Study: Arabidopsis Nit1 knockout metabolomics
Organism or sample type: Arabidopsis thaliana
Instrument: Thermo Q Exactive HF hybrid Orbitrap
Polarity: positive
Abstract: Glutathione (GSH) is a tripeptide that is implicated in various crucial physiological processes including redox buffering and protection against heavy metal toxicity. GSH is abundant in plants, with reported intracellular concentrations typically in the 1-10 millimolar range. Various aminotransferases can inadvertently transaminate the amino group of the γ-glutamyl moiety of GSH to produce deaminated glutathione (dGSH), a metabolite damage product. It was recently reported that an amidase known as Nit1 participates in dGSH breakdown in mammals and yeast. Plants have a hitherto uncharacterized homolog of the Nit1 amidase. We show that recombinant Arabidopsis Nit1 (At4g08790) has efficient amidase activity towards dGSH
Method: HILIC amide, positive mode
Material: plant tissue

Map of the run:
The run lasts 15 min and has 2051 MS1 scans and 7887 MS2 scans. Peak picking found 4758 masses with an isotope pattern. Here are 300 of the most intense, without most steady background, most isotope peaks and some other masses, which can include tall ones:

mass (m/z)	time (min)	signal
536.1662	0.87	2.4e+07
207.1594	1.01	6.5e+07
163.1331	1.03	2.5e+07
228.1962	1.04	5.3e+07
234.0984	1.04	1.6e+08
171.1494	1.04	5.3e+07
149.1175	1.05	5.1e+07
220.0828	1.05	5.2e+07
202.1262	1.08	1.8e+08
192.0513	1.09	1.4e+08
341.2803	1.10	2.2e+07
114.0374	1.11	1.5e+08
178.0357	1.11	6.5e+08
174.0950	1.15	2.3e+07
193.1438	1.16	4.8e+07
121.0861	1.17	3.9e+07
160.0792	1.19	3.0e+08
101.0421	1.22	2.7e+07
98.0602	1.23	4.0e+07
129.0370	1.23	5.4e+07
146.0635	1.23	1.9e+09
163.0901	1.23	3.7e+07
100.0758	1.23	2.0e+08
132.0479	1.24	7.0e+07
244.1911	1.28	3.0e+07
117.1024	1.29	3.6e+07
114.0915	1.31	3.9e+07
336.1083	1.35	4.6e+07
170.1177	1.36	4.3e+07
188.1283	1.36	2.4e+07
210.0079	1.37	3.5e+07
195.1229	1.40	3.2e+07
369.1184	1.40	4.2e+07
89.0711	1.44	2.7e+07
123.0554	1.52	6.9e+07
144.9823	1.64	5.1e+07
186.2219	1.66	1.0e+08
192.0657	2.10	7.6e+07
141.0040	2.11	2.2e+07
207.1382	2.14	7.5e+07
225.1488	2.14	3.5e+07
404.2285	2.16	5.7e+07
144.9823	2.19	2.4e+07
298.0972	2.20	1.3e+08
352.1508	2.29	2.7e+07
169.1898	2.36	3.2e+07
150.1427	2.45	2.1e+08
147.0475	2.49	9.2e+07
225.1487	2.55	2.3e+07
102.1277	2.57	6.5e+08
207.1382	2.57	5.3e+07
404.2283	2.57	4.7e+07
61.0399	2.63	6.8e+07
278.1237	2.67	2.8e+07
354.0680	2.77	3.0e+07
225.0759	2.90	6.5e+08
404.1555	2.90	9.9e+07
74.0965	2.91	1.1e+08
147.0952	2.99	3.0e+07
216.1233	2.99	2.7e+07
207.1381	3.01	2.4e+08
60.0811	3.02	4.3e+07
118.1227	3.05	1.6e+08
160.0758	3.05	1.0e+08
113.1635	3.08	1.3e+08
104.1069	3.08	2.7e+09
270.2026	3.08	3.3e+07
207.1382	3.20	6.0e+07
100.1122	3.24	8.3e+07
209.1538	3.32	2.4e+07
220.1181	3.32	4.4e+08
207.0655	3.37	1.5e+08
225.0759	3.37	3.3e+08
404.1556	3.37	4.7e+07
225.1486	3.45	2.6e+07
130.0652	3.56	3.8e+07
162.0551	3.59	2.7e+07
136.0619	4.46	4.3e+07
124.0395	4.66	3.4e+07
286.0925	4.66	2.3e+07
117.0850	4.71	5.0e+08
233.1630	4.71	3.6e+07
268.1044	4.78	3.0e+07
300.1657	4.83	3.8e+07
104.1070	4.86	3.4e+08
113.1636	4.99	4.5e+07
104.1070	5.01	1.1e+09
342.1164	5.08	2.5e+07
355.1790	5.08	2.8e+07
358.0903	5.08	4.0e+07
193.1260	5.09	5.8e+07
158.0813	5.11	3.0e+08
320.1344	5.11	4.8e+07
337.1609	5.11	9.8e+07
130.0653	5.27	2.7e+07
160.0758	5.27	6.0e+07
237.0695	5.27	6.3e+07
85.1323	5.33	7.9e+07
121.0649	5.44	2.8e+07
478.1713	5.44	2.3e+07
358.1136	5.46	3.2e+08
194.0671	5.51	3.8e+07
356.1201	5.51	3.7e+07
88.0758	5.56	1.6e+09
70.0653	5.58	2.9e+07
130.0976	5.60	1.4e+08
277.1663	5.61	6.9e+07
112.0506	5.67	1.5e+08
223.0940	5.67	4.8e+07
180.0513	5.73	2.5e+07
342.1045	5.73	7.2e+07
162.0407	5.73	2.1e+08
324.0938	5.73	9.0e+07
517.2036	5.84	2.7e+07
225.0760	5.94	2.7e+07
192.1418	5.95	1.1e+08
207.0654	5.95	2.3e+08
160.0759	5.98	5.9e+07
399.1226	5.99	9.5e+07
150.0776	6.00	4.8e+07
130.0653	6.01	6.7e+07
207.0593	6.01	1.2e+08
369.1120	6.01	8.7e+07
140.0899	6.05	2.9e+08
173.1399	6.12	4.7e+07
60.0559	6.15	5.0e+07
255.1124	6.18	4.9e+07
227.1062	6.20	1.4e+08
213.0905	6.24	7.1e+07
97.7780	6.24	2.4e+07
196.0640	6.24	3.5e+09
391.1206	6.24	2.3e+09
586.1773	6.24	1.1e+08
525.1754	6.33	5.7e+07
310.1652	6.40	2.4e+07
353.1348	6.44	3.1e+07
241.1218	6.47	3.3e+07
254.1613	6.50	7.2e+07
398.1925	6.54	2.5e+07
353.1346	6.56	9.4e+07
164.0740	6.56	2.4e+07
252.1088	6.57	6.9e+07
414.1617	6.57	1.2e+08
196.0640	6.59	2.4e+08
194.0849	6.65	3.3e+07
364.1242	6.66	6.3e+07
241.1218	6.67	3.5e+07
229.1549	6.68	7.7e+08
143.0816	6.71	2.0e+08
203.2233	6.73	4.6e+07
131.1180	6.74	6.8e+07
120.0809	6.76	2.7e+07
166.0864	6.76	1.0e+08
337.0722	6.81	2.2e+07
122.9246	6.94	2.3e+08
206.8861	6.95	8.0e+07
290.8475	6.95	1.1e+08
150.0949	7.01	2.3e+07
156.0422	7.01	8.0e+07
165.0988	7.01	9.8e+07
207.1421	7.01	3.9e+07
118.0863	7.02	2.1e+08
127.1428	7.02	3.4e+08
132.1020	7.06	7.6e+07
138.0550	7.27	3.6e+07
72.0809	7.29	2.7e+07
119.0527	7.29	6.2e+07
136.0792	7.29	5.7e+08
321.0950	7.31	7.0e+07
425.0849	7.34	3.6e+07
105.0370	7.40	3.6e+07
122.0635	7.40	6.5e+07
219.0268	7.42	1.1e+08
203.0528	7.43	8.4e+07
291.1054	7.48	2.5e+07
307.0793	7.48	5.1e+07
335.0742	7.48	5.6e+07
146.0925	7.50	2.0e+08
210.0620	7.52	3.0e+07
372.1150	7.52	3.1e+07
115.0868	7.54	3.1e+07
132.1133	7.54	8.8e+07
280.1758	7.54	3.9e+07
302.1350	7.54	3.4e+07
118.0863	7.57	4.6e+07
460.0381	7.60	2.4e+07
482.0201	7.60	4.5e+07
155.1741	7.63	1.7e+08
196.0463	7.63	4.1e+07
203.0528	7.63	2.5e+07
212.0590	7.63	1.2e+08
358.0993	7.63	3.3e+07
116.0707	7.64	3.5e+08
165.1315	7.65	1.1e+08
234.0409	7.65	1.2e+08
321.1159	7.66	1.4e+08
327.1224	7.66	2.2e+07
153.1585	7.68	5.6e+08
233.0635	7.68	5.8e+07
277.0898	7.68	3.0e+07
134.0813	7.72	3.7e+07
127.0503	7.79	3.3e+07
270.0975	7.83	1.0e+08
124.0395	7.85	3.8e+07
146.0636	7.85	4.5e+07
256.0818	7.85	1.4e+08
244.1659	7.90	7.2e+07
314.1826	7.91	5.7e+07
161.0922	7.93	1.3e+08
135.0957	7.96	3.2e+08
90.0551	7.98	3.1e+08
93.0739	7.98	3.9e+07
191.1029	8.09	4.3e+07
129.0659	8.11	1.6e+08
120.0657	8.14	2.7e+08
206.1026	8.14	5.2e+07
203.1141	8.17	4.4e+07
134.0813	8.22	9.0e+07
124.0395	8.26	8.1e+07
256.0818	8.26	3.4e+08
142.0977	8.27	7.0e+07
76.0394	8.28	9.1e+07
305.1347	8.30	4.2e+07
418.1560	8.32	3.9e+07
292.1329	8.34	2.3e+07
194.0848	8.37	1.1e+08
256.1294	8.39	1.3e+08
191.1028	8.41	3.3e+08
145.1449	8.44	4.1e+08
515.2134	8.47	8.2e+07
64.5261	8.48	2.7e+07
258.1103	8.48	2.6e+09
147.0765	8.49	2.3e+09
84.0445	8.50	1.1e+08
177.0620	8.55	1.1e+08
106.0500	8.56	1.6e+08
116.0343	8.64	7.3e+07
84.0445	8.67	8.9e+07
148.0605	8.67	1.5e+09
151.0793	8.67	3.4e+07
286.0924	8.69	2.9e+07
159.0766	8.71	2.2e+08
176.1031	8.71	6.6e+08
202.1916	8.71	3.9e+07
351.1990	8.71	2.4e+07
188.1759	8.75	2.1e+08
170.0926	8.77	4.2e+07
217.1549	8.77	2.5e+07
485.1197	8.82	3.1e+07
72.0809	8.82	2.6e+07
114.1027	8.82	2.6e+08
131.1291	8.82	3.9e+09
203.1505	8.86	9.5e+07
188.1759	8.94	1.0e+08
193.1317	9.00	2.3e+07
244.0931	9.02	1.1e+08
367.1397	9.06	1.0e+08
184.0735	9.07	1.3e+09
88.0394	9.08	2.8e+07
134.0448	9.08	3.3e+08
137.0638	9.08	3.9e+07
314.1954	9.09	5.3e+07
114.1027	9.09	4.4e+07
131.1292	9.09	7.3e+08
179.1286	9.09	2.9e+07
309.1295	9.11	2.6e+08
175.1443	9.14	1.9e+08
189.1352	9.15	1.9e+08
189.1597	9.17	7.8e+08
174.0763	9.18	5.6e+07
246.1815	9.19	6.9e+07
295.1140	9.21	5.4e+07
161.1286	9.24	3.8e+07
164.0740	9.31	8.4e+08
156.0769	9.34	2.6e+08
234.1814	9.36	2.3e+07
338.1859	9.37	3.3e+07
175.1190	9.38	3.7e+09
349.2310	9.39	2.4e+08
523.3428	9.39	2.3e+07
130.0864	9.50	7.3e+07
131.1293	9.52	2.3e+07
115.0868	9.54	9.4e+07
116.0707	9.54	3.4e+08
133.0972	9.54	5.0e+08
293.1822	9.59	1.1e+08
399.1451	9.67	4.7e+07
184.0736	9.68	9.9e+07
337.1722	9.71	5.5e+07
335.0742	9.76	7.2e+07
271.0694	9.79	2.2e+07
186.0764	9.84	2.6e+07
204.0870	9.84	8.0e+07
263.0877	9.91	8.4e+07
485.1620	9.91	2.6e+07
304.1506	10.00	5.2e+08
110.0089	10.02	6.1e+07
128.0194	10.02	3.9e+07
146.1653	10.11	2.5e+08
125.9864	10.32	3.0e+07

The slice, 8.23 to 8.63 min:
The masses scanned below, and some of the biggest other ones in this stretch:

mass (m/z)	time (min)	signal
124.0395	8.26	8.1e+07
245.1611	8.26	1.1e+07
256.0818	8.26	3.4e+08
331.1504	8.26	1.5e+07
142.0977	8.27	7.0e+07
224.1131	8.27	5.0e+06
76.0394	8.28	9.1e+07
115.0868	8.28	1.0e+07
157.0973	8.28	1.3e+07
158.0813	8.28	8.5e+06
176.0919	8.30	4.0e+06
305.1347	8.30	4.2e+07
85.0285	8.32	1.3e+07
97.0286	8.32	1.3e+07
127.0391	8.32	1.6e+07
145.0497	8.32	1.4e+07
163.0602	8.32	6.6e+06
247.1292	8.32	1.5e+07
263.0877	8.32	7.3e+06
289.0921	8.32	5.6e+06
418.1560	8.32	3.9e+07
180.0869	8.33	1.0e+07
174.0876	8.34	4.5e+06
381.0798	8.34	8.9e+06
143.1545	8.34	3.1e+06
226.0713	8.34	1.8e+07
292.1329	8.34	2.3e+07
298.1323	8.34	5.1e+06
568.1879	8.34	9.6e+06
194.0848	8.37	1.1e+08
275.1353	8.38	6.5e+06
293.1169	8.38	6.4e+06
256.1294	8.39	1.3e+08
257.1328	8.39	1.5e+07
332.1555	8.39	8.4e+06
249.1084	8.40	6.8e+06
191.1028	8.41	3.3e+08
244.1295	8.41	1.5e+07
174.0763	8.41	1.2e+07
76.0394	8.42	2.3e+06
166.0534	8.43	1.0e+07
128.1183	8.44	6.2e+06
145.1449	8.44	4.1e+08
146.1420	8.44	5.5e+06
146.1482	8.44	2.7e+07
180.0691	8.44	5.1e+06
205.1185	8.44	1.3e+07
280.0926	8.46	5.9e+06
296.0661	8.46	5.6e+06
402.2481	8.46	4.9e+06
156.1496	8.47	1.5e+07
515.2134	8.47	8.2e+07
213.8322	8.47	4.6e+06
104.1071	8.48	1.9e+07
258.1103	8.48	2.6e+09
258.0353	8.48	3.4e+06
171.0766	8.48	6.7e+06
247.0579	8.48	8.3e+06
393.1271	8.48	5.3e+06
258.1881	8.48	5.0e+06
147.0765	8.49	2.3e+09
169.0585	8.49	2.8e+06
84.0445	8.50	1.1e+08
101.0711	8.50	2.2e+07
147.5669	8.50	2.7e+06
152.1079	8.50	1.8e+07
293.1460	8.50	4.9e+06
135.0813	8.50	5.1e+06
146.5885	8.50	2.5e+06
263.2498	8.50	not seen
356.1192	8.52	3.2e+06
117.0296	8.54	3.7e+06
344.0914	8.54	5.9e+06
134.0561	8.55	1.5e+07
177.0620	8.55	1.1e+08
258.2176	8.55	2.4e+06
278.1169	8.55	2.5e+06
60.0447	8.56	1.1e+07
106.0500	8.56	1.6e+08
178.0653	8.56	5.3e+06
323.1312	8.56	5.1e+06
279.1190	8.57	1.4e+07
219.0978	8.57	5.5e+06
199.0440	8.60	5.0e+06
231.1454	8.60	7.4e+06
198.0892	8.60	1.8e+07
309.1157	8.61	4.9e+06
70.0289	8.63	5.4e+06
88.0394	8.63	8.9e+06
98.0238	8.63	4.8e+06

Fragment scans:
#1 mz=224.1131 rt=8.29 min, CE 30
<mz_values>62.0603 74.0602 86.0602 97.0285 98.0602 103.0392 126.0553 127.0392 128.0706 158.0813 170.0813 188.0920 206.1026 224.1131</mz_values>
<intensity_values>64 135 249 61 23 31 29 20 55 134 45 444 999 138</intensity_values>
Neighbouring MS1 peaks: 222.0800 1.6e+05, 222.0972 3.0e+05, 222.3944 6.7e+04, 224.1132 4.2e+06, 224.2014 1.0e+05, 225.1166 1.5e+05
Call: Likely formula C8H17NO6 ([M+H]+, ion C8H18NO6+). Confidence 1.00. Likely class: Organooxygen compounds.
Peak formulas, by exact mass: 62.0603: C2H8NO+ | 74.0602: C3H8NO+ | 86.0602: C4H8NO+ | 97.0285: C5H5O2+ | 128.0706: C6H10NO2+ | 158.0813: C7H12NO3+ | 170.0813: C8H12NO3+ | 188.0920: C8H14NO4+ | 206.1026: C8H16NO5+ | 224.1131: precursor
Candidates for C8H17NO6 [M+H]+, with the chance of each: O=CC(NCCO)C(O)C(O)C(O)CO (in silico): 12% | 3-(2-hydroxyethylamino)-6-(hydroxymethyl)oxane-2,4,5-triol, OCCNC1C(O)OC(CO)C(O)C1O: 7% | OCCNCC1OC(O)(CO)C(O)C1O: 4% | other: 77%

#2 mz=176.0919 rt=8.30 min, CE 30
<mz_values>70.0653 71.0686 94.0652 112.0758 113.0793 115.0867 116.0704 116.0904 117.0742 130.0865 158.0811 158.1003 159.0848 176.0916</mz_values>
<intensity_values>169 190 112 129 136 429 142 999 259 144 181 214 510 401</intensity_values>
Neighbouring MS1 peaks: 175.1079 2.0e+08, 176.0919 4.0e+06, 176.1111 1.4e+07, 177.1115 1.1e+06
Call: Likely formula C7H13NO4 ([M+H]+, ion C7H14NO4+). The spectrum may be mixed.

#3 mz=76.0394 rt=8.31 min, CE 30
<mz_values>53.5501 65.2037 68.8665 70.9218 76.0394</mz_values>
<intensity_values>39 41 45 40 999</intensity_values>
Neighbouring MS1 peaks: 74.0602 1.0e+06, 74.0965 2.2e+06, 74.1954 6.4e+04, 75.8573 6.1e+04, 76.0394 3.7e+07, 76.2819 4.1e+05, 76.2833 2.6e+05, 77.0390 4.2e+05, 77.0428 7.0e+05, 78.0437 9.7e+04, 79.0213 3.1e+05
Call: Ion formula probably C2H6NO2+. This scan alone may not settle the call.

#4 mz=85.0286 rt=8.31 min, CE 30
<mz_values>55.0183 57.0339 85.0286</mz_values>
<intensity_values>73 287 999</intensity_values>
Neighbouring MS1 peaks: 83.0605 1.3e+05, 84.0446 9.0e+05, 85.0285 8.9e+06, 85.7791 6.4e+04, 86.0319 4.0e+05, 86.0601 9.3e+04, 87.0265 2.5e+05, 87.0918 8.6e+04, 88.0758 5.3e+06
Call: Likely formula C4H4O2 ([M+H]+, ion C4H5O2+). Confidence 0.86.
Peak formulas, by exact mass: 55.0183: C3H3O+ | 57.0339: C3H5O+ | 85.0286: precursor
Candidates for C4H6O3 [M+H-H2O]+, with the chance of each: T-HCA, O=C(O)C=CCO: 11% | other: 89%

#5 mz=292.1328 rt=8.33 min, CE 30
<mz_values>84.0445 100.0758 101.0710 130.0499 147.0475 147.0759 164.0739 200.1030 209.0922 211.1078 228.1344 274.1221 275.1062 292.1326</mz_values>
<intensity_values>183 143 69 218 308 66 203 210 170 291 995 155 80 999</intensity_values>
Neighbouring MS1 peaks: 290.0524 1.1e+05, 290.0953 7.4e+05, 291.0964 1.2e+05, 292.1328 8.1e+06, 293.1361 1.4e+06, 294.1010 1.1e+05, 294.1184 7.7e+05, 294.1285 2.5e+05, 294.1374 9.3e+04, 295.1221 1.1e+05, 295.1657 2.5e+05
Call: Likely formula C11H21N3O4S ([M+H]+, ion C11H22N3O4S+). Confidence 0.85. Likely class: Carboxylic acids and derivatives.
Peak formulas, by exact mass: 84.0445: C4H6NO+ | 100.0758: C5H10NO+ | 101.0710: C4H9N2O+ | 130.0499: C5H8NO3+ | 147.0475: C6H11O2S+ | 147.0759: C5H11N2O3+ | 164.0739: C6H14NO2S+ | 200.1030: C8H14N3O3+ | 209.0922: C10H13N2O3+ | 211.1078: C10H15N2O3+ | 228.1344: C10H18N3O3+ | 274.1221: C11H20N3O3S+ | 275.1062: C11H19N2O4S+ | 292.1326: precursor

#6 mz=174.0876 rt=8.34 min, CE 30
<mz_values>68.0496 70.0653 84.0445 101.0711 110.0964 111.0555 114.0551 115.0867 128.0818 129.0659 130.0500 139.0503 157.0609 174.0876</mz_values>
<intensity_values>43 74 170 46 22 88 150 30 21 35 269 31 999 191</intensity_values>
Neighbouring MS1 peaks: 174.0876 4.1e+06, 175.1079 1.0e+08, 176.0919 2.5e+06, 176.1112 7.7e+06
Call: Likely formula C6H11N3O3 ([M+H]+, ion C6H12N3O3+). Confidence 0.71. Likely class: Carboxylic acids and derivatives.
Peak formulas, by exact mass: 68.0496: C4H6N+ | 70.0653: C4H8N+ | 84.0445: C4H6NO+ | 101.0711: C4H9N2O+ | 111.0555: C5H7N2O+ | 114.0551: C5H8NO2+ | 130.0500: C5H8NO3+ | 157.0609: C6H9N2O3+ | 174.0876: precursor

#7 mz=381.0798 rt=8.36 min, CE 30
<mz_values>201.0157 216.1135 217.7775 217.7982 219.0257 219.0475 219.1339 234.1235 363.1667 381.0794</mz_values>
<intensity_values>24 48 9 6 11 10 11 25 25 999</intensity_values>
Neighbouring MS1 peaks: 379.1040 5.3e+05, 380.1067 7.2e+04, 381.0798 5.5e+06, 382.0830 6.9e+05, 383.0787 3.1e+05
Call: Ion formula probably C15H18NaO10+. This scan alone may not settle the call.

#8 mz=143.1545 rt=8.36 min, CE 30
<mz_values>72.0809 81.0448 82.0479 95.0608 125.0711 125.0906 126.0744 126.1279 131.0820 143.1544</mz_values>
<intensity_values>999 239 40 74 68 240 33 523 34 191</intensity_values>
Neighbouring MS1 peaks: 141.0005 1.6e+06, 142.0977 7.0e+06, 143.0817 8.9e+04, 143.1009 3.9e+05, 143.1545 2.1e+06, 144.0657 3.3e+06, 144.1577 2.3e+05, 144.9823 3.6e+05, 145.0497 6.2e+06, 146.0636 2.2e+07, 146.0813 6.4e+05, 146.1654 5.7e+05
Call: Ion formula C8H19N2+; adduct and structure open. Confidence 1.00.
Peak formulas, by exact mass: 72.0809: C4H10N+ | 126.1279: C8H16N+ | 143.1544: precursor

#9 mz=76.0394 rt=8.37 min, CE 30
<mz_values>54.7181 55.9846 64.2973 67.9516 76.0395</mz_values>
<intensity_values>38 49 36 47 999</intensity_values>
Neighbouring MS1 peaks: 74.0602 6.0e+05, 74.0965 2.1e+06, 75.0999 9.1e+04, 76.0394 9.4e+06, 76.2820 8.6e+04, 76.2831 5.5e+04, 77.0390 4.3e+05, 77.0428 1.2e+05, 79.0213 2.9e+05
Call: Ion formula probably C2H6NO2+. This scan alone may not settle the call.

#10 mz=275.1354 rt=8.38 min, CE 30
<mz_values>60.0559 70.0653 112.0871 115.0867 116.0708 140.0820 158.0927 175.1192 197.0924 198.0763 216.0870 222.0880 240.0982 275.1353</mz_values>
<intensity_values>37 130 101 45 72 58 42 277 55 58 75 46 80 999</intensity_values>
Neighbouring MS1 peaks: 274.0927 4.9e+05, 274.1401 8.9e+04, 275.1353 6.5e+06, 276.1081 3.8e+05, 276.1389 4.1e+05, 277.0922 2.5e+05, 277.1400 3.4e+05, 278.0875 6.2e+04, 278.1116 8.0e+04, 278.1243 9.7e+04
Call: C10H18N4O5, seen as [M+H]+. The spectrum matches 5-carbamimidamido-2-(3-carboxypropanoylamino)pentanoic acid, N=C(N)NCCCC(NC(=O)CCC(=O)O)C(=O)O (MSI level 2). Belongs to Organic acids and derivatives / Carboxylic acids and derivatives.
Peak formulas, by exact mass: 70.0653: C4H8N+ | 112.0871: C5H10N3+ | 116.0708: C5H10NO2+ | 140.0820: C6H10N3O+ | 158.0927: C6H12N3O2+ from *C(CCCNC(=N)N)C(=O)O | 175.1192: C6H15N4O2+ from *NC(CCCNC(=N)N)C(=O)O | 197.0924: C9H13N2O3+ | 198.0763: C9H12NO4+ | 216.0870: C9H14NO5+ from *CCCC(NC(=O)CCC(=O)O)C(=O)O | 222.0880: C10H12N3O3+ | 240.0982: C10H14N3O4+ | 275.1353: precursor

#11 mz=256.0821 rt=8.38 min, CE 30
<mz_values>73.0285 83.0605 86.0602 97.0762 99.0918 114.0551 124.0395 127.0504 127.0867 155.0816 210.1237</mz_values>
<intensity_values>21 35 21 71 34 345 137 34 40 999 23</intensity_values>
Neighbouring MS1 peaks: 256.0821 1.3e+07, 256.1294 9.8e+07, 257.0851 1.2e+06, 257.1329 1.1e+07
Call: Ion formula probably C11H14NO6+. The spectrum may be mixed.

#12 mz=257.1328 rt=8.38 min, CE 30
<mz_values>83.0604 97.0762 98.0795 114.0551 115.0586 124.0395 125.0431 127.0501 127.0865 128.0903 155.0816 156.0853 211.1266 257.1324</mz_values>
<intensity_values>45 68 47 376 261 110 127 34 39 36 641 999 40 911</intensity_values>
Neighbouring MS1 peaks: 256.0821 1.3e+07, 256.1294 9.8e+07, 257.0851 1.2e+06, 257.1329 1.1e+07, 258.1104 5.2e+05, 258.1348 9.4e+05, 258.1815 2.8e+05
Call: Ion formula C11H18N3O4+; adduct and structure open. The selected precursor is its M+1 isotope peak.

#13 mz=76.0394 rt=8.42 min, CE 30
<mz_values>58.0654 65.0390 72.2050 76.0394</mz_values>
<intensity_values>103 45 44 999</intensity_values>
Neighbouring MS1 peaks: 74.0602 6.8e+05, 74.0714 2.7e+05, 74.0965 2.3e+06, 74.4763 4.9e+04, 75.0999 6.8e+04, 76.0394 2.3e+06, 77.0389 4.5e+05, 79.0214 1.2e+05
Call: Ion formula probably C2H6NO2+. This scan alone may not settle the call.

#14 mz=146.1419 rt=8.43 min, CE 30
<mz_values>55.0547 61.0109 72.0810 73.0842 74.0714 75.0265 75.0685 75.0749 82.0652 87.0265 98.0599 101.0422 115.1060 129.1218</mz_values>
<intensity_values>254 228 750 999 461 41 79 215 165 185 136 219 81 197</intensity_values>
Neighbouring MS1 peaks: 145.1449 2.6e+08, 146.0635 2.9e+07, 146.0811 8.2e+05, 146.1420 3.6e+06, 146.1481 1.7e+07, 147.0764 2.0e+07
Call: By mass alone: 74.0714 C2H8N3+, 72.0810 C4H10N+. The spectrum may be mixed.

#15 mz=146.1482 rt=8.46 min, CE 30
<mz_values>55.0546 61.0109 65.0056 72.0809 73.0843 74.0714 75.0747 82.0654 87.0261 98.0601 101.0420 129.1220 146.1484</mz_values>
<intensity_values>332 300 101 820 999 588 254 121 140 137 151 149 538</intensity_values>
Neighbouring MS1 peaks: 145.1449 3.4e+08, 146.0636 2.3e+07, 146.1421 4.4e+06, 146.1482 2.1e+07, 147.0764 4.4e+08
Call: Ion formula C6H17N4+; adduct and structure open. The selected precursor is its M+1 isotope peak. The spectrum may be mixed.

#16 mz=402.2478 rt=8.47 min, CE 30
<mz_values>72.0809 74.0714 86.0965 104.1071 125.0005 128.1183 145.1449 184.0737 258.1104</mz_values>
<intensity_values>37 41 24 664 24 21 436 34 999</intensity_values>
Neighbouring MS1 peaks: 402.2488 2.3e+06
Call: By mass alone: 145.1449 C6H17N4+, 104.1071 C5H14NO+. Commonly read as 104.1071 (choline), though other structures fit. Tentative formulas, best first: C19H33N5NaO3+ 0.09.

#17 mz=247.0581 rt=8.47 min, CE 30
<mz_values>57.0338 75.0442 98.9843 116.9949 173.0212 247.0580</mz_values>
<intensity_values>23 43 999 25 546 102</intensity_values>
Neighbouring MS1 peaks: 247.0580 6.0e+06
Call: [M+H]+ of C6H15O8P, probably glycero-3-phospho-(1'-glycerol), O=P(O)(OCC(O)CO)OCC(O)CO. Confidence 0.72.
Peak formulas, by exact mass: 75.0442: C3H7O2+ | 98.9843: H4O4P+ | 173.0212: C3H10O6P+ | 247.0580: precursor
Candidates for C6H15O8P [M+H]+, with the chance of each: glycero-3-phospho-(1'-glycerol), O=P(O)(OCC(O)CO)OCC(O)CO: 72% | O=P(O)(OCC(O)CO)OC(CO)CO: 4% | other: 24%

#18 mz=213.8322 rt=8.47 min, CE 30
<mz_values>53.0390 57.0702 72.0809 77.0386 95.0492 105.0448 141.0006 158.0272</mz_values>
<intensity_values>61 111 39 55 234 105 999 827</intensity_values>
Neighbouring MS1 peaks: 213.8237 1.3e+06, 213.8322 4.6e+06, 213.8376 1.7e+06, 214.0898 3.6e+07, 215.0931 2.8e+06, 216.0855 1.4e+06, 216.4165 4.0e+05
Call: Unknown. The spectrum may be mixed.

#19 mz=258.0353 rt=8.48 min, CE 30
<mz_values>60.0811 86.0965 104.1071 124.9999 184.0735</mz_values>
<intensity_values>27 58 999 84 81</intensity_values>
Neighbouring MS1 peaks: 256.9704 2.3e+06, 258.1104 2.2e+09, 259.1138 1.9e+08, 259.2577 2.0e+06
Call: No confident match or formula. The spectrum may be mixed.

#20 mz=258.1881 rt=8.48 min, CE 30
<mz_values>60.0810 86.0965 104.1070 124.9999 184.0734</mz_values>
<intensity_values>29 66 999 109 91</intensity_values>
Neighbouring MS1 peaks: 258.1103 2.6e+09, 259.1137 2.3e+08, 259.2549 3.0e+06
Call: By mass alone: 104.1070 C5H14NO+, 86.0965 C5H12N+. Commonly read as 104.1070 (choline), though other structures fit. The spectrum may be mixed.

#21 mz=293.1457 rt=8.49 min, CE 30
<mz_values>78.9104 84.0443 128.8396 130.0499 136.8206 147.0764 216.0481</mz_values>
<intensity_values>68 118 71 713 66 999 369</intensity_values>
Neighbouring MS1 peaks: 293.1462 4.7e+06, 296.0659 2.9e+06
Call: Ion formula C10H21N4O6+; adduct and structure open. Confidence 1.00. Likely class: Carboxylic acids and derivatives.
Peak formulas, by exact mass: 84.0443: C4H6NO+ | 130.0499: C5H8NO3+ | 147.0764: C5H11N2O3+

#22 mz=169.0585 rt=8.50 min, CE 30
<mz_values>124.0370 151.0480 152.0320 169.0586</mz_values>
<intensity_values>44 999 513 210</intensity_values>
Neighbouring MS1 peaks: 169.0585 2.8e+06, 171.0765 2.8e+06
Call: Best structure, with high confidence: Glutamine, NC(=O)CCC(N)C(=O)O (C5H10N2O3, [M+Na]+). Confidence 0.94. Likely class: Carboxylic acids and derivatives.
Peak formulas, by exact mass: 124.0370: C4H7NNaO2+ | 151.0480: C5H8N2NaO2+ | 152.0320: C5H7NNaO3+ | 169.0586: precursor
Candidates for C5H10N2O3 [M+Na]+, with the chance of each: Glutamine, NC(=O)CCC(N)C(=O)O: 94% | other: 6%

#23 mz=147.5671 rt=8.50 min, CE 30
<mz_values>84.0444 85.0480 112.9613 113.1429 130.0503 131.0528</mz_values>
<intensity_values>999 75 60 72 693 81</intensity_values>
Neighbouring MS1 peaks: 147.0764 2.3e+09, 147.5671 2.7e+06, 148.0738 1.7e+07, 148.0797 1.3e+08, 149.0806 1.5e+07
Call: No confident match or formula. The spectrum may be mixed.

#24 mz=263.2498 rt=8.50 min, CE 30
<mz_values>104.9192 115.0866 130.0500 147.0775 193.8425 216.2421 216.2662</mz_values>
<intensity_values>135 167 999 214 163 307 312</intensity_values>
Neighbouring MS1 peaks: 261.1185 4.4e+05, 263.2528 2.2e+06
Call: No confident match or formula.

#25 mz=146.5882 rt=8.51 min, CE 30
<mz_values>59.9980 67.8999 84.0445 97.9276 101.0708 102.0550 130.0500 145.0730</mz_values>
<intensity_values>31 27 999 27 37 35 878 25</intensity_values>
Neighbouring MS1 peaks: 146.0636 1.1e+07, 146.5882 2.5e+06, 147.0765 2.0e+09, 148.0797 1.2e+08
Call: Not annotated. The spectrum may be mixed.

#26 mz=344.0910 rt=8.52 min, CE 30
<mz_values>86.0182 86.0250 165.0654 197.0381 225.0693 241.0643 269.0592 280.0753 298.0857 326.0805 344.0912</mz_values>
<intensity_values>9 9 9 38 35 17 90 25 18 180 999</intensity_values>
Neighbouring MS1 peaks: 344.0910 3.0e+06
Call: Ion formula probably C13H18N3O6S+. This scan alone may not settle the call. Confidence 0.71.
Peak formulas, by exact mass: 165.0654: C8H9N2O2+ | 197.0381: C8H9N2O2S+ | 225.0693: C10H13N2O2S+ | 241.0643: C10H13N2O3S+ | 269.0592: C11H13N2O4S+ | 280.0753: C12H14N3O3S+ | 298.0857: C12H16N3O4S+ | 326.0805: C13H16N3O5S+ | 344.0912: precursor

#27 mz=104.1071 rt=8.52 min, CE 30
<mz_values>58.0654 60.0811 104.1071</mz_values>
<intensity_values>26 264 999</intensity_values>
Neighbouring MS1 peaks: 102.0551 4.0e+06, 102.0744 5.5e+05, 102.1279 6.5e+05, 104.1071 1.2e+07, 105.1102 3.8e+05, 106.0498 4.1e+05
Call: Ion formula C5H14NO+; adduct and structure open. Confidence 1.00. Likely class: Organonitrogen compounds. May be an in-source fragment.
Peak formulas, by exact mass: 58.0654: C3H8N+ | 60.0811: C3H10N+ | 104.1071: precursor

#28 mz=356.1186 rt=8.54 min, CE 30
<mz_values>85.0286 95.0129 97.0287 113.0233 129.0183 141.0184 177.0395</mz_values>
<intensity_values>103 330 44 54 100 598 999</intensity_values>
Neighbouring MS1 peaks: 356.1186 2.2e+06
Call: Tentatively ascorbyl glucoside, O=C1OC(C(O)CO)C(O)=C1OC1OC(CO)C(O)C(O)C1O or a related isomer (C12H18O11, [M+NH4]+). Confidence 0.68.
Peak formulas, by exact mass: 85.0286: C4H5O2+ | 95.0129: C5H3O2+ | 97.0287: C5H5O2+ | 113.0233: C5H5O3+ | 129.0183: C5H5O4+ | 141.0184: C6H5O4+ | 177.0395: C6H9O6+

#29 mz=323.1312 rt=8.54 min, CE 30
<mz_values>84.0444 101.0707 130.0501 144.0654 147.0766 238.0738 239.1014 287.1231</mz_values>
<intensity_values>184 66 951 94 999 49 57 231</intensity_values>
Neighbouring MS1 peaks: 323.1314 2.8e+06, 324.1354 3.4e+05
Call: By mass alone: 147.0766 C5H11N2O3+, 144.0654 C6H10NO3+, 130.0501 C5H8NO3+, 101.0707 C4H9N2O+, 84.0444 C4H6NO+. Commonly read as 84.0444 (glutamate or glutamine fragment), though other structures fit.

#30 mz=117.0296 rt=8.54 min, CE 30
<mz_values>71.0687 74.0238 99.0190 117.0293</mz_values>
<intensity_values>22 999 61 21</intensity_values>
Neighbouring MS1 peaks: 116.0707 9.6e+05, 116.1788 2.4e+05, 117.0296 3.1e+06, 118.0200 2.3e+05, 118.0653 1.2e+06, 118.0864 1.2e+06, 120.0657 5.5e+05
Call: Ion formula C3H5N2O3+; adduct and structure open. May be an in-source fragment. Confidence 1.00.
Peak formulas, by exact mass: 74.0238: C2H4NO2+ | 99.0190: C3H3N2O2+ | 117.0293: precursor

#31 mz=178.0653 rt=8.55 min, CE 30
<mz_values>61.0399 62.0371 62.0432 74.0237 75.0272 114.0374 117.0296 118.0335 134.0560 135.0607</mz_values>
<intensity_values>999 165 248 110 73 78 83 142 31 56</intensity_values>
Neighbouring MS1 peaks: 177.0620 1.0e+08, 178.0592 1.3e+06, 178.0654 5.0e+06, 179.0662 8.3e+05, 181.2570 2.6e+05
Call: [M+H]+ of C4H8N4O4, probably Allantoic acid, NC(=O)NC(NC(N)=O)C(=O)O. Confidence 0.84. Likely class: Carboxylic acids and derivatives. The selected precursor is its M+1 isotope peak.

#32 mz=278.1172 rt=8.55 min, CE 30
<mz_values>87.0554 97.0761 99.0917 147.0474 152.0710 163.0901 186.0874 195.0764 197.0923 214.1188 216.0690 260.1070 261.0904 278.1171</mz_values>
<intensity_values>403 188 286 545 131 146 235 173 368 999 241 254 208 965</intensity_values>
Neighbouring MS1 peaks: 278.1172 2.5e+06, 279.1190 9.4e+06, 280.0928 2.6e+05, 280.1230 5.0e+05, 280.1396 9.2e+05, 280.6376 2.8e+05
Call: Neutral losses: NH3 to 261.0904, H2O to 260.1070. By mass alone: 152.0710 C8H10NO2+, 99.0917 C5H11N2+, 97.0761 C5H9N2+, 87.0554 C3H7N2O+.

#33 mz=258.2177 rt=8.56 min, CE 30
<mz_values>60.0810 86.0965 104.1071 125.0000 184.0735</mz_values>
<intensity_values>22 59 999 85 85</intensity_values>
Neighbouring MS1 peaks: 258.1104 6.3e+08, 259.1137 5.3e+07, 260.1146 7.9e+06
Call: Tentative formulas, best first: C13H28N3O2+ 0.75. The first would be C13H27N3O2 as [M+H]+. Under C13H28N3O2+: assigned ions: 104.1071 C5H14NO+, 86.0965 C5H12N+. The spectrum may be mixed.

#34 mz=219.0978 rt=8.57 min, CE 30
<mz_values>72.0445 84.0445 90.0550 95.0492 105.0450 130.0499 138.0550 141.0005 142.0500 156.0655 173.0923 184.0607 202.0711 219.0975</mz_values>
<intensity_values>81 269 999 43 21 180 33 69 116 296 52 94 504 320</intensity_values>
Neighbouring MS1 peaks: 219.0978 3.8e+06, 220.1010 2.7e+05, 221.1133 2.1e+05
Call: [M+H]+ of C8H14N2O5, probably gamma-glutamyl-beta-alanine, NC(CCC(=O)NCCC(=O)O)C(=O)O. Confidence 0.78. Likely class: Carboxylic acids and derivatives.
Peak formulas, by exact mass: 72.0445: C3H6NO+ | 84.0445: C4H6NO+ | 90.0550: C3H8NO2+ | 95.0492: C6H7O+ | 130.0499: C5H8NO3+ | 142.0500: C6H8NO3+ | 156.0655: C7H10NO3+ | 173.0923: C7H13N2O3+ | 184.0607: C8H10NO4+ | 202.0711: C8H12NO5+ | 219.0975: precursor
Candidates for C8H14N2O5 [M+H]+, with the chance of each: gamma-glutamyl-beta-alanine, NC(CCC(=O)NCCC(=O)O)C(=O)O: 78% | CC(NC(=O)CCC(N)C(=O)O)C(=O)O: 4% | other: 18%

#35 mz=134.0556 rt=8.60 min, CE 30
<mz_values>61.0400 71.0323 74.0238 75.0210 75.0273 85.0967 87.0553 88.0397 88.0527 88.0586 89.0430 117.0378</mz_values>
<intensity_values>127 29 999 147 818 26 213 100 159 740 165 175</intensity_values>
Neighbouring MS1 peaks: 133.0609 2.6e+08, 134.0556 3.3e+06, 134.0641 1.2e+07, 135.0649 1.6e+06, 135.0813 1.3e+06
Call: Ion formula probably C3H8N3O3+. This scan alone may not settle the call. Much of the strong signal is not assigned to this ion. The spectrum may be mixed.

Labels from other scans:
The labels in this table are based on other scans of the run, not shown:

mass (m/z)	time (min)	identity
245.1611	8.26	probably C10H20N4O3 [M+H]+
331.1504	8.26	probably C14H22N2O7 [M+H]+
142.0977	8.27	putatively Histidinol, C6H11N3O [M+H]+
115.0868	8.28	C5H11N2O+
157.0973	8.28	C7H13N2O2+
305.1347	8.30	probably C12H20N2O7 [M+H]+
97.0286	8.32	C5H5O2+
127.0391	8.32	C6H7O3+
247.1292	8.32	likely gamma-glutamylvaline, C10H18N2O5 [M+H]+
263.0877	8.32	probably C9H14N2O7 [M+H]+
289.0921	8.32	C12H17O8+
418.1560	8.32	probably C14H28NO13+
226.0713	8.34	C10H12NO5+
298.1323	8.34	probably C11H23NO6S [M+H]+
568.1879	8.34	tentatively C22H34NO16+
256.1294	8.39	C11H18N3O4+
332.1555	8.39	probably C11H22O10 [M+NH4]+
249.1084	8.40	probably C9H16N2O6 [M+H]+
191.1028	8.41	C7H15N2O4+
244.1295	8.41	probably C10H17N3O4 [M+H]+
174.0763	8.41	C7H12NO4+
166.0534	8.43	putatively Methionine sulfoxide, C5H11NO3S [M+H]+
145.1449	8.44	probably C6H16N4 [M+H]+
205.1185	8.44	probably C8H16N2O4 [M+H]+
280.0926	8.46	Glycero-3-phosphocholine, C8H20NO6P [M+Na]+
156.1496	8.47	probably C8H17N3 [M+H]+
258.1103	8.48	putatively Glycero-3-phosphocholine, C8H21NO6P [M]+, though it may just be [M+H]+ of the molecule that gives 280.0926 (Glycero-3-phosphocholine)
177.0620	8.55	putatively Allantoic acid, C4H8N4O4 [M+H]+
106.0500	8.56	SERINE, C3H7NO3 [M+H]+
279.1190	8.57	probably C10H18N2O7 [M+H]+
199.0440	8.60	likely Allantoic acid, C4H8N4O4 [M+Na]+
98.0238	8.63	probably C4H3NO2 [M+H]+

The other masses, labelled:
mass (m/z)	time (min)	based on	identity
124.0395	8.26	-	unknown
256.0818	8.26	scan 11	tentatively C11H14NO6+ (the spectrum may be mixed)
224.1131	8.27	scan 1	probably C8H17NO6 [M+H]+
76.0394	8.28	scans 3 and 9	tentatively C2H6NO2+
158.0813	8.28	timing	probably an in-source fragment of the molecule that gives 224.1131 (C8H17NO6)
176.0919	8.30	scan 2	probably C7H13NO4 [M+H]+ (the spectrum may be mixed)
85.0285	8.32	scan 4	probably C4H4O2 [M+H]+
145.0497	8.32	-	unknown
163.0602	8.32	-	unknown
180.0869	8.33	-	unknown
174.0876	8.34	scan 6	probably C6H11N3O3 [M+H]+
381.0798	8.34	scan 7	tentatively C15H18NaO10+
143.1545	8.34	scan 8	C8H19N2+
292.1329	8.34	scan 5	probably C11H21N3O4S [M+H]+
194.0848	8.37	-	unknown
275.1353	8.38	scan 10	putatively 5-carbamimidamido-2-(3-carboxypropanoylamino)pentanoic acid, C10H18N4O5 [M+H]+
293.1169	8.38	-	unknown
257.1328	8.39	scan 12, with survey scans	probably an isotope peak of 256.1294
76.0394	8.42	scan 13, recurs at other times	tentatively C2H6NO2+ (perhaps background, or a peak's tail)
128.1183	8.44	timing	probably [M+H-NH3]+ of the molecule that gives 145.1449 (C6H16N4)
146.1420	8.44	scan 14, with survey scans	probably an isotope peak of 145.1449
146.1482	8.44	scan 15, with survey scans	probably an isotope peak of 145.1449
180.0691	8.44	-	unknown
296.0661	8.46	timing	probably [M+K]+ of the molecule that gives 280.0926 (Glycero-3-phosphocholine)
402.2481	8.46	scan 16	unknown
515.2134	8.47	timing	probably [2M+H]+ of the molecule that gives 280.0926 (Glycero-3-phosphocholine)
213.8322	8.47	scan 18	unknown
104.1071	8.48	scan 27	C5H14NO+
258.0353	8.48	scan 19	unknown
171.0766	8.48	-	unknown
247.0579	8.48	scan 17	likely glycero-3-phospho-(1'-glycerol), C6H15O8P [M+H]+
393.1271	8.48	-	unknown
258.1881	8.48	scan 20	unknown
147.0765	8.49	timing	probably [M+H]+ of the molecule that gives 169.0585 (Glutamine)
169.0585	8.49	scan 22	Glutamine, C5H10N2O3 [M+Na]+
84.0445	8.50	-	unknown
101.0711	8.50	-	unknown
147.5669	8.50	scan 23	unknown
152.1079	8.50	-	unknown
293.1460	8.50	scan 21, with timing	probably [2M+H]+ of the molecule that gives 169.0585 (Glutamine)
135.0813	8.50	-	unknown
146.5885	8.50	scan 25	unknown
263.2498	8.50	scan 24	unknown
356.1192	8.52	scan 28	tentatively ascorbyl glucoside or an isomer, C12H18O11 [M+NH4]+
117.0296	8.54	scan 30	C3H5N2O3+
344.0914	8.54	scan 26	tentatively C13H18N3O6S+
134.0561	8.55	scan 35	tentatively C3H8N3O3+ (the spectrum may be mixed)
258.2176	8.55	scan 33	unknown
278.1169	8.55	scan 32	unknown
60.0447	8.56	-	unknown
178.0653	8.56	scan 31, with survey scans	probably an isotope peak of 177.0620
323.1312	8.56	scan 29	unknown
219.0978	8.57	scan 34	likely gamma-glutamyl-beta-alanine, C8H14N2O5 [M+H]+
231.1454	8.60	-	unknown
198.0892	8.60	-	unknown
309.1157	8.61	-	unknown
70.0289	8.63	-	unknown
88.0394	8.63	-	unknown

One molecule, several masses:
- At 8.27 min, 2 masses probably come from one molecule, C8H17NO6: 224.1131 [M+H]+ and 158.0813 fragment.
- At 8.44 min, 2 masses probably come from one molecule, C6H16N4: 145.1449 [M+H]+ and 128.1183 [M+H-NH3]+.
- At 8.46 min, 3 masses probably come from one molecule, Glycero-3-phosphocholine (C8H20NO6P): 280.0926 [M+Na]+, 296.0661 [M+K]+ and 515.2134 [2M+H]+.
- At 8.49 min, 3 masses probably come from one molecule, Glutamine (C5H10N2O3): 169.0585 [M+Na]+, 147.0765 [M+H]+ and 293.1460 [2M+H]+.